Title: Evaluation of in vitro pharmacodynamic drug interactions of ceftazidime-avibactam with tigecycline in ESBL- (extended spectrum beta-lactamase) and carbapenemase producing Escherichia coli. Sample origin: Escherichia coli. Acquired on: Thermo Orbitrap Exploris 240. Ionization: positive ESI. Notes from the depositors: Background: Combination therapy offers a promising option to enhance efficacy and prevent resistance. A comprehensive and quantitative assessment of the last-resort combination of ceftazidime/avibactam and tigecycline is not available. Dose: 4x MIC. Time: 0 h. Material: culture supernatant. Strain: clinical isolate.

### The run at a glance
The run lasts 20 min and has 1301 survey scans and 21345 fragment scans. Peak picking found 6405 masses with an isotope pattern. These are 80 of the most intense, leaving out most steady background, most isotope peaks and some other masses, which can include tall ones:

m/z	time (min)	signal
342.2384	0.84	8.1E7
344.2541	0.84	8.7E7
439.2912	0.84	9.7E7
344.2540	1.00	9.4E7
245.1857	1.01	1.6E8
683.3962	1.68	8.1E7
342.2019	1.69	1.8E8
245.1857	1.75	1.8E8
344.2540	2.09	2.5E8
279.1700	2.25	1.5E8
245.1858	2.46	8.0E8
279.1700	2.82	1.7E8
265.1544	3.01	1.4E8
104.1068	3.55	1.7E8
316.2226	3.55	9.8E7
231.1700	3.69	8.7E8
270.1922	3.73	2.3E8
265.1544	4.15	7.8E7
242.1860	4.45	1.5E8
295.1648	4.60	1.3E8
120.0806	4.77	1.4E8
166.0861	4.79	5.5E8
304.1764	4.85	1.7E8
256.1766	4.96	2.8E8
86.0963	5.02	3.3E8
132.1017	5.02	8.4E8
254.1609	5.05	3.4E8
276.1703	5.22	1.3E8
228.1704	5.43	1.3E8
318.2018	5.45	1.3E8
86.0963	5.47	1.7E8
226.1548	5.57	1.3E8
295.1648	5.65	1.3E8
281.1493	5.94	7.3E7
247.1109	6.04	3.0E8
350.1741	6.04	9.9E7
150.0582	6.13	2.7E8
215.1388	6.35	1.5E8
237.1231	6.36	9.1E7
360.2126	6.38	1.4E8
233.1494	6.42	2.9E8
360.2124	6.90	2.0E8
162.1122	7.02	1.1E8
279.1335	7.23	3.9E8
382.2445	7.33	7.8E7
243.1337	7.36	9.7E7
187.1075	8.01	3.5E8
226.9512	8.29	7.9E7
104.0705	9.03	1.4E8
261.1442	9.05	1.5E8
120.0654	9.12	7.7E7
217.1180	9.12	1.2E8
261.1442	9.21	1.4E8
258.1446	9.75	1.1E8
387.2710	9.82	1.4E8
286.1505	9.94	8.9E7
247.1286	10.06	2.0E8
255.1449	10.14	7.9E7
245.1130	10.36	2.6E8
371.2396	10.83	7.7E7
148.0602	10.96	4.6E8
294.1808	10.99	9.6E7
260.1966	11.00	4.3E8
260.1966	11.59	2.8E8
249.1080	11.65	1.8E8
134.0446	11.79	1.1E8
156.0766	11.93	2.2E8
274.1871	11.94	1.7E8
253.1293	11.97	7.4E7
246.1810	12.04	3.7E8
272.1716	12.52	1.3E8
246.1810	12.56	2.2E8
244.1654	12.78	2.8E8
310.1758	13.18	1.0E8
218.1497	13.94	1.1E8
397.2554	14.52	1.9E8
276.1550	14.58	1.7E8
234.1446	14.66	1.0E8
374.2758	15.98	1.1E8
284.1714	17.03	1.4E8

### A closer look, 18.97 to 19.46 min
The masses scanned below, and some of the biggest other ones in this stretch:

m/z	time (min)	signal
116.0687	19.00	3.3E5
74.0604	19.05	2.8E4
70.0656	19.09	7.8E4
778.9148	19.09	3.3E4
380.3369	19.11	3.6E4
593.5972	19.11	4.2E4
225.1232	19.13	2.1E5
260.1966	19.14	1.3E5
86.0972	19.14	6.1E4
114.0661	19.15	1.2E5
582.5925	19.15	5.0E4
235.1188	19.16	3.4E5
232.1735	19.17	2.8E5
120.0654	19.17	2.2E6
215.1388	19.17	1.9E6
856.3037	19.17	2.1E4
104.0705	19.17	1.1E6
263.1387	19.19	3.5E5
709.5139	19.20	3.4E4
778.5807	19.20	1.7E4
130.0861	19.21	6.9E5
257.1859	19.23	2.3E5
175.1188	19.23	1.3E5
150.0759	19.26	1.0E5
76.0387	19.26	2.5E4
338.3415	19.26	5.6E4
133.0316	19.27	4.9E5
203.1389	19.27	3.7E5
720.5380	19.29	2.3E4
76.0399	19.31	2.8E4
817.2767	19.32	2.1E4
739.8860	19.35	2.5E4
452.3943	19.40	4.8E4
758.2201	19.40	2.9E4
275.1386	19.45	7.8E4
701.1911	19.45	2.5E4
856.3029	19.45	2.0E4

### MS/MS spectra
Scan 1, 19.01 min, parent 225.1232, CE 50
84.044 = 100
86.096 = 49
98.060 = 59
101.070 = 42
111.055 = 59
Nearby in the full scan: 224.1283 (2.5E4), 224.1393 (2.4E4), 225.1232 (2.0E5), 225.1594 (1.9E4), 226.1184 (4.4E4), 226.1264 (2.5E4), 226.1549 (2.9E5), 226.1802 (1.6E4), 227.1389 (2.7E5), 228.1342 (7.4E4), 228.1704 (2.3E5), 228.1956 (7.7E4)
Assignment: Ion formula C11H17N2O3+; adduct and structure open.
Annotated peaks: 84.044: C4H6NO+ (loss of C7H11NO2); 86.096: C5H12N+ (loss of C6H5NO3); 98.060: C5H8NO+ (loss of C6H9NO2); 111.055: C5H7N2O+ (loss of C6H10O2)

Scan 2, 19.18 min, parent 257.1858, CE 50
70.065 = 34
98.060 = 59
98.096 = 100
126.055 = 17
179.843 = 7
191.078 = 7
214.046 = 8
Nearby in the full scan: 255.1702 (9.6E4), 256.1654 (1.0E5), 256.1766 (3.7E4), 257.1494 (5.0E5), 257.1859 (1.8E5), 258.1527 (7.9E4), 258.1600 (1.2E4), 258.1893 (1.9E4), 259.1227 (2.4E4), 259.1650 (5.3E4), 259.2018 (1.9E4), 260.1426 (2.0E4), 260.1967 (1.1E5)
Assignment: Ion formula probably C13H25N2O3+. The spectrum may be mixed.
Annotated peaks: 70.065: C4H8N+ (loss of C9H17NO3); 98.060: C5H8NO+ (loss of C8H17NO2); 98.096: C6H12N+ (loss of C7H13NO3); 126.055: C6H8NO2+ (loss of C7H17NO)

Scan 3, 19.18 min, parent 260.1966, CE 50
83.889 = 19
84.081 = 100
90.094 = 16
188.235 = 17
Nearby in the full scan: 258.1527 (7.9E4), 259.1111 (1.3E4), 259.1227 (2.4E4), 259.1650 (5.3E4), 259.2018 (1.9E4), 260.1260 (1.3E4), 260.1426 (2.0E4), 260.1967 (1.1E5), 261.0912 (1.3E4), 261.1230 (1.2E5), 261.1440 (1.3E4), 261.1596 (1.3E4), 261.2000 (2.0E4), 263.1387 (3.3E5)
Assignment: C12H26N3O3+; most likely C12H25N3O3 as [M+H]+. No structure assigned. Likely class: Carboxylic acids and derivatives. A better scan would help confirm this.
Annotated peaks: 84.081: C5H10N+ (loss of C7H16N2O3)
Ranked candidates for C12H25N3O3 [M+H]+: leucyllysine, CC(C)CC(N)C(=O)NC(CCCCN)C(=O)O (0.09); 2-amino-6-[(2-amino-4-methylpentanoyl)amino]hexanoic acid, CC(C)CC(N)C(=O)NCCCCC(N)C(=O)O (0.05); none of these (0.86)

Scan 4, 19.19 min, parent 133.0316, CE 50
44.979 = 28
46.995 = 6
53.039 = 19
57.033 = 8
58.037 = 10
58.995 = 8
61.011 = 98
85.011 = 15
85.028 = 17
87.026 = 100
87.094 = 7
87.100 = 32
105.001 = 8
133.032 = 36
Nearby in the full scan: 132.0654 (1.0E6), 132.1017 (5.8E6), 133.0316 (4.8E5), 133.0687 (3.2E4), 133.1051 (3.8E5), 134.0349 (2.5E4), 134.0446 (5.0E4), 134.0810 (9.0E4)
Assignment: C5H9O2S+; most likely C5H8O2S as [M+H]+. No structure assigned.
Annotated peaks: 44.979: CHS+ (loss of C4H8O2); 46.995: CH3S+ (loss of C4H6O2); 53.039: C4H5+ (loss of CH4O2S); 57.033: C3H5O+ (loss of C2H4OS); 58.995: C2H3S+ (loss of C3H6O2); 61.011: C2H5S+ (loss of C3H4O2); 85.011: C4H5S+ (loss of CH4O2); 85.028: C4H5O2+ (loss of CH4S); 87.026: C4H7S+ (loss of CH2O2); 105.001: C3H5O2S+ (loss of C2H4); 133.032: C5H9O2S+ precursor
Ranked candidates for C5H8O2S [M+H]+: 3-methylsulfanyloxolan-2-one, CSC1CCOC1=O (0.19); none of these (0.81)

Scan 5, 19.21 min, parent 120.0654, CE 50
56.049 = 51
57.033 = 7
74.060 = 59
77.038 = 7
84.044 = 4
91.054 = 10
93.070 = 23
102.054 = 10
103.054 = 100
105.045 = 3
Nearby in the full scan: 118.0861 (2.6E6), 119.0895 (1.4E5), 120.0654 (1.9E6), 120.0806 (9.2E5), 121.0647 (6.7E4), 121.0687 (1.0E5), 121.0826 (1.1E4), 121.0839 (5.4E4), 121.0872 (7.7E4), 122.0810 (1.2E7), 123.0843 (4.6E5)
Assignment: Ion formula C4H10NO3+; adduct and structure open.

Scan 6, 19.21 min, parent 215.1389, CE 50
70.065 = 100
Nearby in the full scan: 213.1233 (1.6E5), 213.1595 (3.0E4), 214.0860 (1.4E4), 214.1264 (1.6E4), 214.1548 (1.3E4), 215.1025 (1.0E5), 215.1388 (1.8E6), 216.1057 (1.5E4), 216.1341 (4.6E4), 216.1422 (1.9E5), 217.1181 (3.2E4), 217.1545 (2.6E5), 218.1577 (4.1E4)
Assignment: Likely H-Pro-Val-OH, CC(C)C(NC(=O)C1CCCN1)C(=O)O or a close isomer (C10H18N2O3, [M+H]+). Likely class: Carboxylic acids and derivatives.
Annotated peaks: 70.065: C4H8N+ (loss of C6H11NO3)

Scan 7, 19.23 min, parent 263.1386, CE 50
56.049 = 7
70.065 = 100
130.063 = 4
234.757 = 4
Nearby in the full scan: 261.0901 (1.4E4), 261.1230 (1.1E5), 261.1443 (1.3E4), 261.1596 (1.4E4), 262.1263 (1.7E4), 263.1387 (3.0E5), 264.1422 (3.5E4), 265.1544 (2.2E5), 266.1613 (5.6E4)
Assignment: Ion formula probably C14H19N2O3+. A better scan would help confirm this.
Annotated peaks: 56.049: C3H6N+; 70.065: C4H8N+ (loss of C10H11NO3)

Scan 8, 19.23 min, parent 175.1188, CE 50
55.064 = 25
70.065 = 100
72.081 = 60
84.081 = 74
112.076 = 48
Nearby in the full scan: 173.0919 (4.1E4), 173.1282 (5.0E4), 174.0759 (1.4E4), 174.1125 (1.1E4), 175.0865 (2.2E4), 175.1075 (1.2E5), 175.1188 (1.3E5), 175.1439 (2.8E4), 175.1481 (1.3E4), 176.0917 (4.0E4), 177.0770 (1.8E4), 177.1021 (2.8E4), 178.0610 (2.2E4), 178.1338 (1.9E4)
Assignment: C6H15N4O2+; most likely C6H14N4O2 as [M+H]+. No structure assigned. The spectrum may be mixed.
Annotated peaks: 70.065: C4H8N+ (loss of C2H7N3O2); 72.081: C4H10N+ (loss of C2H5N3O2); 84.081: C5H10N+ (loss of CH5N3O2)
Ranked candidates for C6H14N4O2 [M+H]+: Arginine, NC(N)=NCCCC(N)C(=O)O (0.16); 2-amino-6-(aminodiazenyl)hexanoic acid, NN=NCCCCC(N)C(=O)O (0.08); none of these (0.76)

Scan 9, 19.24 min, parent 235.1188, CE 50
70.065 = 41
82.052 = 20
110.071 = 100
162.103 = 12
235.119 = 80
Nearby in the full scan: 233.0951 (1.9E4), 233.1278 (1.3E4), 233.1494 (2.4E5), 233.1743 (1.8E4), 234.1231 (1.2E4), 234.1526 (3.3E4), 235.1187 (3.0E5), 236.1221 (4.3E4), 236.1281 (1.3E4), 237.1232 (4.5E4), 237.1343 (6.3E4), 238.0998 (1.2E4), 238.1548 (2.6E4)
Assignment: [M+H]+ of C11H14N4O2, probably Cyclo(his-pro), O=C1C(Cc2cnc[nH]2)N=C(O)C2CCCN12.
Annotated peaks: 70.065: C4H8N+ pyrrolinium (proline/pyrrolidine immonium); 110.071: C5H8N3+ histidine immonium; 162.103: C9H12N3+ (loss of C2H3NO2); 235.119: C11H15N4O2+ precursor
Ranked candidates for C11H14N4O2 [M+H]+: Cyclo(his-pro), O=C1C(Cc2cnc[nH]2)N=C(O)C2CCCN12 (0.86); none of these (0.14)

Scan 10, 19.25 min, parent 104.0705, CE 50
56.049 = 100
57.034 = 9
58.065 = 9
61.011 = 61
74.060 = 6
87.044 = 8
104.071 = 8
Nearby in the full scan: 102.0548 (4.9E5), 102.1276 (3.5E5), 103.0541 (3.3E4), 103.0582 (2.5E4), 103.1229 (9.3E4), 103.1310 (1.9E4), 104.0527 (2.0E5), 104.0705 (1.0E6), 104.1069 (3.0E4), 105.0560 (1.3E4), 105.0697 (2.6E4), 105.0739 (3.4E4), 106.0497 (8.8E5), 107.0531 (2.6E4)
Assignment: C4H10NO2+; most likely C4H9NO2 as [M+H]+. No structure assigned.
Annotated peaks: 56.049: C3H6N+ (loss of CH4O2); 57.034: C3H5O+ (loss of CH5NO); 58.065: C3H8N+ (loss of CH2O2); 74.060: C3H8NO+ (loss of CH2O); 87.044: C4H7O2+ (loss of NH3); 104.071: C4H10NO2+ precursor
Ranked candidates for C4H9NO2 [M+H]+: (3-aminooxetan-3-yl)methanol, NC1(CO)COC1 (0.11); none of these (0.89)

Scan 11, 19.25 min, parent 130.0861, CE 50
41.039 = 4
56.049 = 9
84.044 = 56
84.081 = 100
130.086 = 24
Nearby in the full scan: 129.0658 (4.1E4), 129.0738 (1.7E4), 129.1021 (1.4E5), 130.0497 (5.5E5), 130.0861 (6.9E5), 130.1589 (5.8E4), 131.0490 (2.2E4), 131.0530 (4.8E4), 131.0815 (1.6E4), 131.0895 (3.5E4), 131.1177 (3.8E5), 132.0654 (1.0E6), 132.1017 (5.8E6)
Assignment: [M+H]+ of C6H11NO2; best candidate, uncertain: Pipecolic acid, O=C(O)C1CCCCN1. Likely class: Carboxylic acids and derivatives.
Annotated peaks: 41.039: C3H5+ (loss of C3H7NO2); 56.049: C3H6N+ (loss of C3H6O2); 84.044: C4H6NO+ (loss of C2H6O); 84.081: C5H10N+ (loss of CH2O2); 130.086: C6H12NO2+ precursor
Ranked candidates for C6H11NO2 [M+H]+: Pipecolic acid, O=C(O)C1CCCCN1 (0.70); none of these (0.30)

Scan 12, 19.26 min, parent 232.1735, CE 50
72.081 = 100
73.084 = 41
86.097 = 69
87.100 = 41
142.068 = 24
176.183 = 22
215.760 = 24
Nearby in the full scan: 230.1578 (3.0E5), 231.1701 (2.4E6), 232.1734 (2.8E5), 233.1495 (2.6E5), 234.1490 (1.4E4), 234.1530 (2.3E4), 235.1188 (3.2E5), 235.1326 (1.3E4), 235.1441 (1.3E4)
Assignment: Tentatively ValylIsoleucine, CCC(C)C(NC(=O)C(N)C(C)C)C(=O)O or a related isomer (C11H22N2O3, [M+H]+). The selected precursor is its M+1 isotope peak.

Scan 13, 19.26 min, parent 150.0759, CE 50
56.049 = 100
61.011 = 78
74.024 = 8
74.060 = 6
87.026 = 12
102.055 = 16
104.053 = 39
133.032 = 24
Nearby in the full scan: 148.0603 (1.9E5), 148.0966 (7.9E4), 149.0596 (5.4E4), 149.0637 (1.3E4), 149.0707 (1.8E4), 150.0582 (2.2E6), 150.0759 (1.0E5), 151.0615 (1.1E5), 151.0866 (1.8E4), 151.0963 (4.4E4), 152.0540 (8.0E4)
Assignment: C5H12NO4+; most likely C5H11NO4 as [M+H]+. No structure assigned. Some main peaks are unassigned, so the spectrum may be mixed. The spectrum may be mixed.

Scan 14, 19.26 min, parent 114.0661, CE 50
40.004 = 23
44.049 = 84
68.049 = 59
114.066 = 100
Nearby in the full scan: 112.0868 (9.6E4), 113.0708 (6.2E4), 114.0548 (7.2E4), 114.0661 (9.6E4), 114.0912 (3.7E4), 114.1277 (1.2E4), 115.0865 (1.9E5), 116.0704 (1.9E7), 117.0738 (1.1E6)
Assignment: C4H8N3O+; most likely C4H7N3O as [M+H]+. No structure assigned. The spectrum may be mixed.
Annotated peaks: 44.049: C2H6N+ (loss of C2H2N2O); 114.066: C4H8N3O+ precursor
Ranked candidates for C4H7N3O [M+H]+: Creatinine, CN1CC(=O)NC1=N (0.34); none of these (0.66)

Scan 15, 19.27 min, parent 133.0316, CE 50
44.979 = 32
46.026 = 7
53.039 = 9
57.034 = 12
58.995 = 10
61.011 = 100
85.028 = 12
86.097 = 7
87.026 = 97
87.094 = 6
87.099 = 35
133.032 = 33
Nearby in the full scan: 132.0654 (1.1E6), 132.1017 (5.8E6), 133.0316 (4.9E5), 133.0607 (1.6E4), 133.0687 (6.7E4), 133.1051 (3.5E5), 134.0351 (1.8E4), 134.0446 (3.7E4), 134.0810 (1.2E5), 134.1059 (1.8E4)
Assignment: C5H9O2S+; most likely C5H8O2S as [M+H]+. No structure assigned. The spectrum may be mixed.
Annotated peaks: 44.979: CHS+ (loss of C4H8O2); 53.039: C4H5+ (loss of CH4O2S); 57.034: C3H5O+ (loss of C2H4OS); 58.995: C2H3S+ (loss of C3H6O2); 61.011: C2H5S+ (loss of C3H4O2); 85.028: C4H5O2+ (loss of CH4S); 87.026: C4H7S+ (loss of CH2O2); 133.032: C5H9O2S+ precursor
Ranked candidates for C5H8O2S [M+H]+: 3-methylsulfanyloxolan-2-one, CSC1CCOC1=O (0.19); none of these (0.81)

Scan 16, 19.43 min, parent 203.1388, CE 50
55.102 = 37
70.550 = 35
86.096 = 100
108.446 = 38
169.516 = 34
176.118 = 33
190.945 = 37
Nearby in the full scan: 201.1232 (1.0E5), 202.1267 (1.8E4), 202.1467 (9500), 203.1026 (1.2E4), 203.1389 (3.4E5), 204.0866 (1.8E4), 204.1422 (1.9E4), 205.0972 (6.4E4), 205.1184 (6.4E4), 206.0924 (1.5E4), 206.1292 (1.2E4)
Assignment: Ion formula C9H19N2O3+; adduct and structure open. Some main peaks are unassigned, so the spectrum may be mixed.

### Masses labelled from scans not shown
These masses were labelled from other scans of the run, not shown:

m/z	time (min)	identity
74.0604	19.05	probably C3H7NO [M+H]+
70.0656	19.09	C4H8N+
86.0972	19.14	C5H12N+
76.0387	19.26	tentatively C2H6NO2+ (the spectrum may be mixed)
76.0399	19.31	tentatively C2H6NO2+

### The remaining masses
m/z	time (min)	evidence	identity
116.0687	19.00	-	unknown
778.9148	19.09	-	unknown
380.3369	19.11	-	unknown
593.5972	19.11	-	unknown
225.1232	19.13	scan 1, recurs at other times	C11H17N2O3+ (perhaps background, or a peak's tail)
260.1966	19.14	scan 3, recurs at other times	probably C12H25N3O3 [M+H]+ (perhaps background, or a peak's tail)
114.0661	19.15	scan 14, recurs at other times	probably C4H7N3O [M+H]+ (the spectrum may be mixed) (perhaps background, or a peak's tail)
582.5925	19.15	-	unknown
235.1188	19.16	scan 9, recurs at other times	likely Cyclo(his-pro), C11H14N4O2 [M+H]+ (perhaps background, or a peak's tail)
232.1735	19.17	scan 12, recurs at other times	perhaps an isotope peak of C11H23N2O3+ (perhaps background, or a peak's tail)
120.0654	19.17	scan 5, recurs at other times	probably C4H10NO3+ (perhaps background, or a peak's tail)
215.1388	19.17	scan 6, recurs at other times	likely H-Pro-Val-OH or an isomer, C10H18N2O3 [M+H]+ (perhaps background, or a peak's tail)
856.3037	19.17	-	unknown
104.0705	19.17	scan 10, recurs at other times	probably C4H9NO2 [M+H]+ (perhaps background, or a peak's tail)
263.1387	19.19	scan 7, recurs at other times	tentatively C14H19N2O3+ (perhaps background, or a peak's tail)
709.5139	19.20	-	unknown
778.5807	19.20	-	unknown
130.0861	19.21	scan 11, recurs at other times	tentatively Pipecolic acid, C6H11NO2 [M+H]+ (perhaps background, or a peak's tail)
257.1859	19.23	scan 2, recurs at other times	tentatively C13H25N2O3+ (the spectrum may be mixed) (perhaps background, or a peak's tail)
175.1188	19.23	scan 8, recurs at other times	probably C6H14N4O2 [M+H]+ (the spectrum may be mixed) (perhaps background, or a peak's tail)
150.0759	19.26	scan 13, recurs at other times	probably C5H11NO4 [M+H]+ (the spectrum may be mixed) (perhaps background, or a peak's tail)
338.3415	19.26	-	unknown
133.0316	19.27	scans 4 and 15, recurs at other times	probably C5H8O2S [M+H]+ (perhaps background, or a peak's tail)
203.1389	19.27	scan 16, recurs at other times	probably C9H19N2O3+ (the spectrum may be mixed) (perhaps background, or a peak's tail)
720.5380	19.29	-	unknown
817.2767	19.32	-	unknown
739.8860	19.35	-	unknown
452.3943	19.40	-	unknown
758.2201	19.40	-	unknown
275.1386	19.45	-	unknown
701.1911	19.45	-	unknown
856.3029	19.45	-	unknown